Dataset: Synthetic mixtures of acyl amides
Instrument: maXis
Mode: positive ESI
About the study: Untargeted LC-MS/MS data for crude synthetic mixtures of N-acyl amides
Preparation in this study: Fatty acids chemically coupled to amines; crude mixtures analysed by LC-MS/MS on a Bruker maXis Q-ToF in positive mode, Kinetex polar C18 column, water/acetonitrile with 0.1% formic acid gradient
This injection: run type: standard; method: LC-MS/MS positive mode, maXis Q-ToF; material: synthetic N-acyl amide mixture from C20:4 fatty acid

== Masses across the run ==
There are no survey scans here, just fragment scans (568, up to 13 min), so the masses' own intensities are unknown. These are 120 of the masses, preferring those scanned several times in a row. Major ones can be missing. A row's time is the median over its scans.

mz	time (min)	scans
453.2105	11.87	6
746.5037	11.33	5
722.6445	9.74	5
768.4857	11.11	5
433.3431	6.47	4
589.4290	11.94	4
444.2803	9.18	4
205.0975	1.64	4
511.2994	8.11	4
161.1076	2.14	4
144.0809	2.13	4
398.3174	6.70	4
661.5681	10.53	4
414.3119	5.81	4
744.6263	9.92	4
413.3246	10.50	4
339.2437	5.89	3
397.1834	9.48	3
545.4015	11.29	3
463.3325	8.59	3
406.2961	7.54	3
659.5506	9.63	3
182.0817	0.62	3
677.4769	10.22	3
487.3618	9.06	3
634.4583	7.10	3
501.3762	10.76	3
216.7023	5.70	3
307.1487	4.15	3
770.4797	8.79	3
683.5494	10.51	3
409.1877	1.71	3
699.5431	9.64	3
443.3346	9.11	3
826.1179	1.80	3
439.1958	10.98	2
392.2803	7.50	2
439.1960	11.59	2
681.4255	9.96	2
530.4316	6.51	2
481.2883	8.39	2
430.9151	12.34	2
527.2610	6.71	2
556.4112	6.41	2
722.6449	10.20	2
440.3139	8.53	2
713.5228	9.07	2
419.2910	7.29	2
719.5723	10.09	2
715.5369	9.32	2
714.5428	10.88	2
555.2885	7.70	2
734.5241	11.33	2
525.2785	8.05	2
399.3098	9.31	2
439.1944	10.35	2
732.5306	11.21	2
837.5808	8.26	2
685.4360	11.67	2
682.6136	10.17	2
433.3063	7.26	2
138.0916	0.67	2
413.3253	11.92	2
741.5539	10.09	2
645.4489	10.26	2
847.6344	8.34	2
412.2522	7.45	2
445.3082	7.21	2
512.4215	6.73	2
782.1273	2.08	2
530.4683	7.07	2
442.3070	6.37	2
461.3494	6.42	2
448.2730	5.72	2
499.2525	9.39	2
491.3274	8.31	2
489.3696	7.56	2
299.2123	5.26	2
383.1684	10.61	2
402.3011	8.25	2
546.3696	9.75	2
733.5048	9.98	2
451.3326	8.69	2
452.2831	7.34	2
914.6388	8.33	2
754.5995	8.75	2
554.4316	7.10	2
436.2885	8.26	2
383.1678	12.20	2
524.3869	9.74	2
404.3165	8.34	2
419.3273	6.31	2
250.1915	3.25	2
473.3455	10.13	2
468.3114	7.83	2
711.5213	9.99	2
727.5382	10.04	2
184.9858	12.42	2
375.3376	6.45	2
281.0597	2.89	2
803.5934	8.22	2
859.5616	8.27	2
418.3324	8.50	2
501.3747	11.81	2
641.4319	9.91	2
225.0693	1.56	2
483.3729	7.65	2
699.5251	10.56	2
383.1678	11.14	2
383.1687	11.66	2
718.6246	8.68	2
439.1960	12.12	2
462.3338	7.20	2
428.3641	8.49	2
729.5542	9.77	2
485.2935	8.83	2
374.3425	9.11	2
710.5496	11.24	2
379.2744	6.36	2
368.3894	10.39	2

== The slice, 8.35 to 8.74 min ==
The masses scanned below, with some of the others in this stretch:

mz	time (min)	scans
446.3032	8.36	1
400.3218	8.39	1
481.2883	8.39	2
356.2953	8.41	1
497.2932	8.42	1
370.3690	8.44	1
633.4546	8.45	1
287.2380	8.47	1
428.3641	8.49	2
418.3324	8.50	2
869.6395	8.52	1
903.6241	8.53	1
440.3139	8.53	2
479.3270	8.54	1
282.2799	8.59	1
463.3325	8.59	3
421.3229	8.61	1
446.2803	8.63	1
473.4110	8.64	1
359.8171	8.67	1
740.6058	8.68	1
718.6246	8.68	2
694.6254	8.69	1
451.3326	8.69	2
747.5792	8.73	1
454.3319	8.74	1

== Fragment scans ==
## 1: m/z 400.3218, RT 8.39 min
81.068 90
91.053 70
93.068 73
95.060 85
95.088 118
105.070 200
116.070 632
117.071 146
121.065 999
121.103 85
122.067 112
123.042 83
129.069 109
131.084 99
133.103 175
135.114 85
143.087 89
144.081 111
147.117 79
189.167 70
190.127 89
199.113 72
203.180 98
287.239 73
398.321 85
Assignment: Ion C26H42NO2+, likely [M+H]+ of C26H41NO2; structure open.
Peaks: m/z 203.180 C15H23+; m/z 199.113 C14H15O+; m/z 147.117 C11H15+; m/z 121.065 C8H9O+; m/z 116.070 C5H10NO2+; m/z 105.070 C8H9+

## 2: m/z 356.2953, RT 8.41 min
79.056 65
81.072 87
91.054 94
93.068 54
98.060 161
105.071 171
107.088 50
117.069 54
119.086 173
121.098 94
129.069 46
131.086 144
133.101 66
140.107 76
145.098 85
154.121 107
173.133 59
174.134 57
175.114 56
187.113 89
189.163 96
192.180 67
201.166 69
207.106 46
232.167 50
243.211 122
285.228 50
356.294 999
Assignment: The ion is C24H38NO+.
Peaks: m/z 356.294 C24H38NO+ (precursor); m/z 243.211 C18H27+; m/z 187.113 C13H15O+; m/z 173.133 C13H17+; m/z 140.107 C8H14NO+; m/z 133.101 C10H13+; m/z 131.086 C10H11+; m/z 119.086 C9H11+; m/z 117.069 C9H9+; m/z 105.071 C8H9+; m/z 98.060 C5H8NO+; m/z 91.054 C7H7+

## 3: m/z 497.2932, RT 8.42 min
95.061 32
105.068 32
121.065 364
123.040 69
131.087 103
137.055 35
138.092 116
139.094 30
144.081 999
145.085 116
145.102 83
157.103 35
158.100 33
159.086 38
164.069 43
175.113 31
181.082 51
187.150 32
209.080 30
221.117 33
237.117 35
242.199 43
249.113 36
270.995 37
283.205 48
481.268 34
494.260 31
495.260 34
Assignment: By mass alone: 145.102 C11H13+, 138.092 C8H12NO+, 121.065 C8H9O+. No formula scored well. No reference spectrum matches.

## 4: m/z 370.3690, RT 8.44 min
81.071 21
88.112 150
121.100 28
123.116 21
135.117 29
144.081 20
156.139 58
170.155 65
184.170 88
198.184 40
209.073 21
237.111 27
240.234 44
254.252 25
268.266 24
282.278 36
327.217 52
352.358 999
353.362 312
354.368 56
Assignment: The ion is C23H48NO2+.
Peaks: m/z 352.358 C23H46NO+; m/z 184.170 C11H22NO+; m/z 170.155 C10H20NO+; m/z 156.139 C9H18NO+; m/z 88.112 C5H14N+

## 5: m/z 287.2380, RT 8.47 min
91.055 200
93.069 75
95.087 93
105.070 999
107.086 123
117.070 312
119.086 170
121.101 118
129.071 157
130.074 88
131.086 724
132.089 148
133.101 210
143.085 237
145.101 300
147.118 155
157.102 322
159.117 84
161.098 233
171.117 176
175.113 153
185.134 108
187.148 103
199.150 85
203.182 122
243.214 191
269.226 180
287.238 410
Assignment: The ion is C20H31O+.
Peaks: m/z 287.238 C20H31O+ (precursor); m/z 269.226 C20H29+; m/z 187.148 C14H19+; m/z 175.113 C12H15O+; m/z 171.117 C13H15+; m/z 159.117 C12H15+; m/z 157.102 C12H13+; m/z 147.118 C11H15+; m/z 145.101 C11H13+; m/z 143.085 C11H11+; m/z 133.101 C10H13+; m/z 131.086 C10H11+; m/z 129.071 C10H9+; m/z 121.101 C9H13+; m/z 119.086 C9H11+; m/z 117.070 C9H9+; m/z 107.086 C8H11+; m/z 105.070 C8H9+; m/z 91.055 C7H7+

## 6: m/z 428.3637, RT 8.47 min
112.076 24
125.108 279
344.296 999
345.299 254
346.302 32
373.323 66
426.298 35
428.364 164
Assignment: Ion formula probably C27H46N3O+.
Peaks: m/z 428.364 C27H46N3O+ (precursor); m/z 373.323 C24H41N2O+; m/z 344.296 C23H38NO+; m/z 125.108 C7H13N2+

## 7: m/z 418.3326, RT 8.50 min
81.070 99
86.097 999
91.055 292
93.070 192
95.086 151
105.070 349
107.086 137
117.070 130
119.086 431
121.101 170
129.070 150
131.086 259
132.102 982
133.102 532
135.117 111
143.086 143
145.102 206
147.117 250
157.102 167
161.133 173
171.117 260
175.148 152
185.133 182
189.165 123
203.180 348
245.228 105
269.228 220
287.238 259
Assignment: The ion is C26H44NO3+.
Peaks: m/z 287.238 C20H31O+; m/z 269.228 C20H29+; m/z 203.180 C15H23+; m/z 189.165 C14H21+; m/z 185.133 C14H17+; m/z 175.148 C13H19+; m/z 171.117 C13H15+; m/z 161.133 C12H17+; m/z 157.102 C12H13+; m/z 147.117 C11H15+; m/z 145.102 C11H13+; m/z 143.086 C11H11+; m/z 135.117 C10H15+; m/z 133.102 C10H13+; m/z 132.102 C6H14NO2+; m/z 131.086 C10H11+; m/z 129.070 C10H9+; m/z 121.101 C9H13+; m/z 119.086 C9H11+; m/z 117.070 C9H9+; m/z 107.086 C8H11+; m/z 105.070 C8H9+; m/z 95.086 C7H11+; m/z 93.070 C7H9+; m/z 91.055 C7H7+; m/z 86.097 C5H12N+; m/z 81.070 C6H9+

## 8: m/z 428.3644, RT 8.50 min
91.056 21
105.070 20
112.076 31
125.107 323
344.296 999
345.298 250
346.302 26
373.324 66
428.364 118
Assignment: Ion formula probably C27H46N3O+.
Peaks: m/z 428.364 C27H46N3O+ (precursor); m/z 344.296 C23H38NO+; m/z 125.107 C7H13N2+

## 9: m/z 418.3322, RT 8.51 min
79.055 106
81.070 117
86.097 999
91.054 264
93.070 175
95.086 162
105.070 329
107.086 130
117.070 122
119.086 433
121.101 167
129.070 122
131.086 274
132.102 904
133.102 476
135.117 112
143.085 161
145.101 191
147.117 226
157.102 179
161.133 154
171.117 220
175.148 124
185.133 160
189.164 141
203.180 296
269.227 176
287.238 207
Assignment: The ion is C26H44NO3+. Class: Carboxylic acids and derivatives.
Peaks: m/z 287.238 C20H31O+; m/z 269.227 C20H29+; m/z 203.180 C15H23+; m/z 189.164 C14H21+; m/z 185.133 C14H17+; m/z 175.148 C13H19+; m/z 171.117 C13H15+; m/z 161.133 C12H17+; m/z 157.102 C12H13+; m/z 147.117 C11H15+; m/z 145.101 C11H13+; m/z 143.085 C11H11+; m/z 135.117 C10H15+; m/z 133.102 C10H13+; m/z 132.102 C6H14NO2+; m/z 131.086 C10H11+; m/z 129.070 C10H9+; m/z 121.101 C9H13+; m/z 119.086 C9H11+; m/z 117.070 C9H9+; m/z 107.086 C8H11+; m/z 105.070 C8H9+; m/z 95.086 C7H11+; m/z 93.070 C7H9+; m/z 91.054 C7H7+; m/z 86.097 C5H12N+; m/z 81.070 C6H9+; m/z 79.055 C6H7+

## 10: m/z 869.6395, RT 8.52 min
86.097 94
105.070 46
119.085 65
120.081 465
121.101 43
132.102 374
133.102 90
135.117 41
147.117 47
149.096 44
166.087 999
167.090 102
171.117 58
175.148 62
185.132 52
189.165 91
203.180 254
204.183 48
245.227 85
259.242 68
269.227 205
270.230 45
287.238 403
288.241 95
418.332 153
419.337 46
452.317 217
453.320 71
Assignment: By mass alone: 171.117 C13H15+, 132.102 C6H14NO2+, 120.081 C8H10N+, 119.085 C9H11+, 86.097 C5H12N+. No formula scored well. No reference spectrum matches.

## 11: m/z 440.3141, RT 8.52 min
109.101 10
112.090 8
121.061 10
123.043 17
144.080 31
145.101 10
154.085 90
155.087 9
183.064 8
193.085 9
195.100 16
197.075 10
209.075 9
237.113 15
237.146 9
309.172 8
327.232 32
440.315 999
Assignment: Ion C26H43NNaO3+, likely [M+Na]+ of C26H43NO3; structure open. Another ion of the same compound would help confirm this.
Peaks: m/z 440.315 C26H43NNaO3+ (precursor); m/z 327.232 C22H31O2+; m/z 237.146 C12H22NaO3+; m/z 195.100 C9H16NaO3+; m/z 193.085 C11H13O3+; m/z 145.101 C11H13+; m/z 123.043 C5H8NaO2+; m/z 109.101 C8H13+

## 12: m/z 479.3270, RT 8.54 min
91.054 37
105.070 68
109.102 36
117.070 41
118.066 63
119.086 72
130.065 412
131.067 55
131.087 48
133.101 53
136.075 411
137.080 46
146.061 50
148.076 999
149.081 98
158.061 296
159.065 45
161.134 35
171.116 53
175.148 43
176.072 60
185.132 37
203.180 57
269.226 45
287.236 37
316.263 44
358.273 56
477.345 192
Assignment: By mass alone: 130.065 C9H8N+, 119.086 C9H11+, 118.066 C8H8N+, 105.070 C8H9+. No formula scored well. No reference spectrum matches.

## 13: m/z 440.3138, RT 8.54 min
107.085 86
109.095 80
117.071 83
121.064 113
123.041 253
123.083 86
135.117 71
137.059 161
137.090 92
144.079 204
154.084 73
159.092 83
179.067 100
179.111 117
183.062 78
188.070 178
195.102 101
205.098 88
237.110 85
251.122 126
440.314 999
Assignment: Ion C26H43NNaO3+, likely [M+Na]+ of C26H43NO3; structure open. Class: Carboxylic acids and derivatives. Another ion of the same compound would help confirm this.
Peaks: m/z 440.314 C26H43NNaO3+ (precursor); m/z 195.102 C11H15O3+; m/z 188.070 C11H10NO2+; m/z 154.084 C6H13NNaO2+; m/z 137.059 C8H9O2+; m/z 135.117 C10H15+; m/z 123.041 C5H8NaO2+; m/z 121.064 C8H9O+; m/z 107.085 C8H11+

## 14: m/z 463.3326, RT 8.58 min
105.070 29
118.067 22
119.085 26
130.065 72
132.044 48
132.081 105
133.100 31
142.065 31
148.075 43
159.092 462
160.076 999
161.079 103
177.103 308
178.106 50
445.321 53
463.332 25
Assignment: A weak lead: FA 20:4 amide of serotonin, C30H42N2O2, [M+H]+.
Peaks: m/z 463.332 C30H43N2O2+ (precursor); m/z 445.321 C30H41N2O+; m/z 177.103 C10H13N2O+; m/z 160.076 C10H10NO+; m/z 159.092 C10H11N2+; m/z 148.075 C9H10NO+; m/z 132.081 C9H10N+; m/z 132.044 C8H6NO+; m/z 130.065 C9H8N+

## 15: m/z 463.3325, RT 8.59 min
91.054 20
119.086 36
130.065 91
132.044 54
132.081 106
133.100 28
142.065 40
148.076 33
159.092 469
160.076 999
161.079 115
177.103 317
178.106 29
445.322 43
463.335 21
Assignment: The ion is C30H43N2O2+. Class: Indoles and derivatives.
Peaks: m/z 463.335 C30H43N2O2+ (precursor); m/z 445.322 C30H41N2O+; m/z 177.103 C10H13N2O+; m/z 160.076 C10H10NO+; m/z 159.092 C10H11N2+; m/z 132.081 C9H10N+; m/z 132.044 C8H6NO+; m/z 130.065 C9H8N+

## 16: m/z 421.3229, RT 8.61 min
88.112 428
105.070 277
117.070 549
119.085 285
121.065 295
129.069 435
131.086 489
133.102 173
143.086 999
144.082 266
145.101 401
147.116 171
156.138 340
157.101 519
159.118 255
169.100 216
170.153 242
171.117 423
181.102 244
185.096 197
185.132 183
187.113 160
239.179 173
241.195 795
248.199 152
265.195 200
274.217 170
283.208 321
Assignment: By mass alone: 171.117 C13H15+, 157.101 C12H13+, 147.116 C11H15+, 145.101 C11H13+, 143.086 C11H11+, 133.102 C10H13+, 131.086 C10H11+, 121.065 C8H9O+, 119.085 C9H11+, 117.070 C9H9+, 105.070 C8H9+, 88.112 C5H14N+. Formula candidates: C28H41N2O+ 0.14. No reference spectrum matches.

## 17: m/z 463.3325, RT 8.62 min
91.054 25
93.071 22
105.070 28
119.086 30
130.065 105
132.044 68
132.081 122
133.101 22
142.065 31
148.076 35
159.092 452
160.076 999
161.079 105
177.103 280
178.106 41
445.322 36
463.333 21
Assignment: A weak lead: FA 20:4 amide of serotonin, C30H42N2O2, [M+H]+.
Peaks: m/z 463.333 C30H43N2O2+ (precursor); m/z 177.103 C10H13N2O+; m/z 160.076 C10H10NO+; m/z 159.092 C10H11N2+; m/z 132.081 C9H10N+; m/z 132.044 C8H6NO+; m/z 130.065 C9H8N+

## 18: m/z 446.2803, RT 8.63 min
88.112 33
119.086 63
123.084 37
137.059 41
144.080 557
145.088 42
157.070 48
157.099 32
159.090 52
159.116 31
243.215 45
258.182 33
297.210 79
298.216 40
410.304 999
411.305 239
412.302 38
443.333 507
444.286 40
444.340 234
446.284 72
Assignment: Precursor loses HCl to 410.304. No formula scored well. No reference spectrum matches.

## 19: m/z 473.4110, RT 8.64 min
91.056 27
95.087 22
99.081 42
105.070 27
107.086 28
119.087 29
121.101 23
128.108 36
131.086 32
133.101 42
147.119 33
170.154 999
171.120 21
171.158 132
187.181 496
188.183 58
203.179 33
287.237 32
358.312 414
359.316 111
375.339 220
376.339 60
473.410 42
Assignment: Formula candidates: C30H53N2O2+ 0.60. If right, neutral C30H52N2O2, [M+H]+. If C30H53N2O2+: fragment formulas: 375.339 C24H43N2O+, 358.312 C24H40NO+, 187.181 C10H23N2O+, 170.154 C10H20NO+, 133.101 C10H13+, 99.081 C6H11O+. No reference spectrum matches.

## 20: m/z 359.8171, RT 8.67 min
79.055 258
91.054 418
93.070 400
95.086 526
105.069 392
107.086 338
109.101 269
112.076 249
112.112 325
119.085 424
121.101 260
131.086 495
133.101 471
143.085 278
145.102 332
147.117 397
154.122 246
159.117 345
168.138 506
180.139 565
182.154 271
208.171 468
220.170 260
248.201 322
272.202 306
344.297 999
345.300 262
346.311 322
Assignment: By mass alone: 159.117 C12H15+, 147.117 C11H15+, 133.101 C10H13+, 131.086 C10H11+, 112.112 C7H14N+, 112.076 C6H10NO+, 109.101 C8H13+, 93.070 C7H9+, 91.054 C7H7+. No formula scored well. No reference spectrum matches.

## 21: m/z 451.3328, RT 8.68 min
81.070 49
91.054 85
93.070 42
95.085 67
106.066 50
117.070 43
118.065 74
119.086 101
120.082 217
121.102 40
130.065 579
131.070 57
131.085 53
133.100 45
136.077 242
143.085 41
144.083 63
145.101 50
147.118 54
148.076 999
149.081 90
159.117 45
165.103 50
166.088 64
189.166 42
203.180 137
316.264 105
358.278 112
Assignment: Ion formula probably C29H43N2O2+.
Peaks: m/z 316.264 C21H34NO+; m/z 203.180 C15H23+; m/z 165.103 C9H13N2O+; m/z 159.117 C12H15+; m/z 148.076 C9H10NO+; m/z 147.118 C11H15+; m/z 145.101 C11H13+; m/z 143.085 C11H11+; m/z 136.077 C8H10NO+; m/z 133.100 C10H13+; m/z 131.085 C10H11+; m/z 130.065 C9H8N+; m/z 120.082 C8H10N+; m/z 119.086 C9H11+; m/z 118.065 C8H8N+; m/z 117.070 C9H9+; m/z 106.066 C7H8N+; m/z 95.085 C7H11+; m/z 93.070 C7H9+; m/z 91.054 C7H7+; m/z 81.070 C6H9+

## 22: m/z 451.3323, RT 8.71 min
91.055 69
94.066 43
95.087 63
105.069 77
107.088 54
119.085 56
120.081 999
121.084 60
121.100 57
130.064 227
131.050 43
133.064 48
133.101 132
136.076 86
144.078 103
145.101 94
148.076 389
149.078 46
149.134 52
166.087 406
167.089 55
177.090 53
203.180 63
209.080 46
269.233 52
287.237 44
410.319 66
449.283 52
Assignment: Ion formula probably C29H43N2O2+.
Possible structures for C29H42N2O2 [M+H]+ (probability): 0.10 CCCCCC=CCC=CCC=CCC=CCCCC(=O)NC(Cc1ccccc1)C(N)=O (in silico); 0.90 something else
Peaks: m/z 287.237 C20H31O+; m/z 203.180 C15H23+; m/z 177.090 C11H13O2+; m/z 166.087 C9H12NO2+; m/z 148.076 C9H10NO+; m/z 145.101 C11H13+; m/z 136.076 C8H10NO+; m/z 133.101 C10H13+; m/z 133.064 C9H9O+; m/z 131.050 C9H7O+; m/z 121.100 C9H13+; m/z 120.081 C8H10N+; m/z 119.085 C9H11+; m/z 94.066 C6H8N+; m/z 91.055 C7H7+

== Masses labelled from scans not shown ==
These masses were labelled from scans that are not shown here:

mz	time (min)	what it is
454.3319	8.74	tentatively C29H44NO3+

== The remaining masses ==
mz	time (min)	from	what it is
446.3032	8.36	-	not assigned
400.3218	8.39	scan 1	probably C26H41NO2 [M+H]+
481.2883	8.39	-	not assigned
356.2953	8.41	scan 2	C24H38NO+
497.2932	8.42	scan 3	not assigned
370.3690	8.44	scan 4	C23H48NO2+
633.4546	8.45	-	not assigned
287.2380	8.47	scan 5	C20H31O+
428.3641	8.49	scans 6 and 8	tentatively C27H46N3O+
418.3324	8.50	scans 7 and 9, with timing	probably [M+H]+ of the molecule that gives 440.3139 (C26H43NO3)
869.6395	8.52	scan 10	not assigned
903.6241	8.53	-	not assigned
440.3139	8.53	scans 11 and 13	probably C26H43NO3 [M+Na]+
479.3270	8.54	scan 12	not assigned
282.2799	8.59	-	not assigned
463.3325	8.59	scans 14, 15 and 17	tentatively FA 20:4 amide of serotonin, C30H42N2O2 [M+H]+
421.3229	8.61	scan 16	not assigned
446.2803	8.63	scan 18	not assigned
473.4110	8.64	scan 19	not assigned
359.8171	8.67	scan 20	not assigned
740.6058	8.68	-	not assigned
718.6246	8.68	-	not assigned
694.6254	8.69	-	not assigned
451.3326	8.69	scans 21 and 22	tentatively C29H43N2O2+
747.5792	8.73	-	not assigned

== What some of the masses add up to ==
- At 8.53 min, 2 masses probably come from one molecule, C26H43NO3: 440.3139 [M+Na]+ and 418.3324 [M+H]+.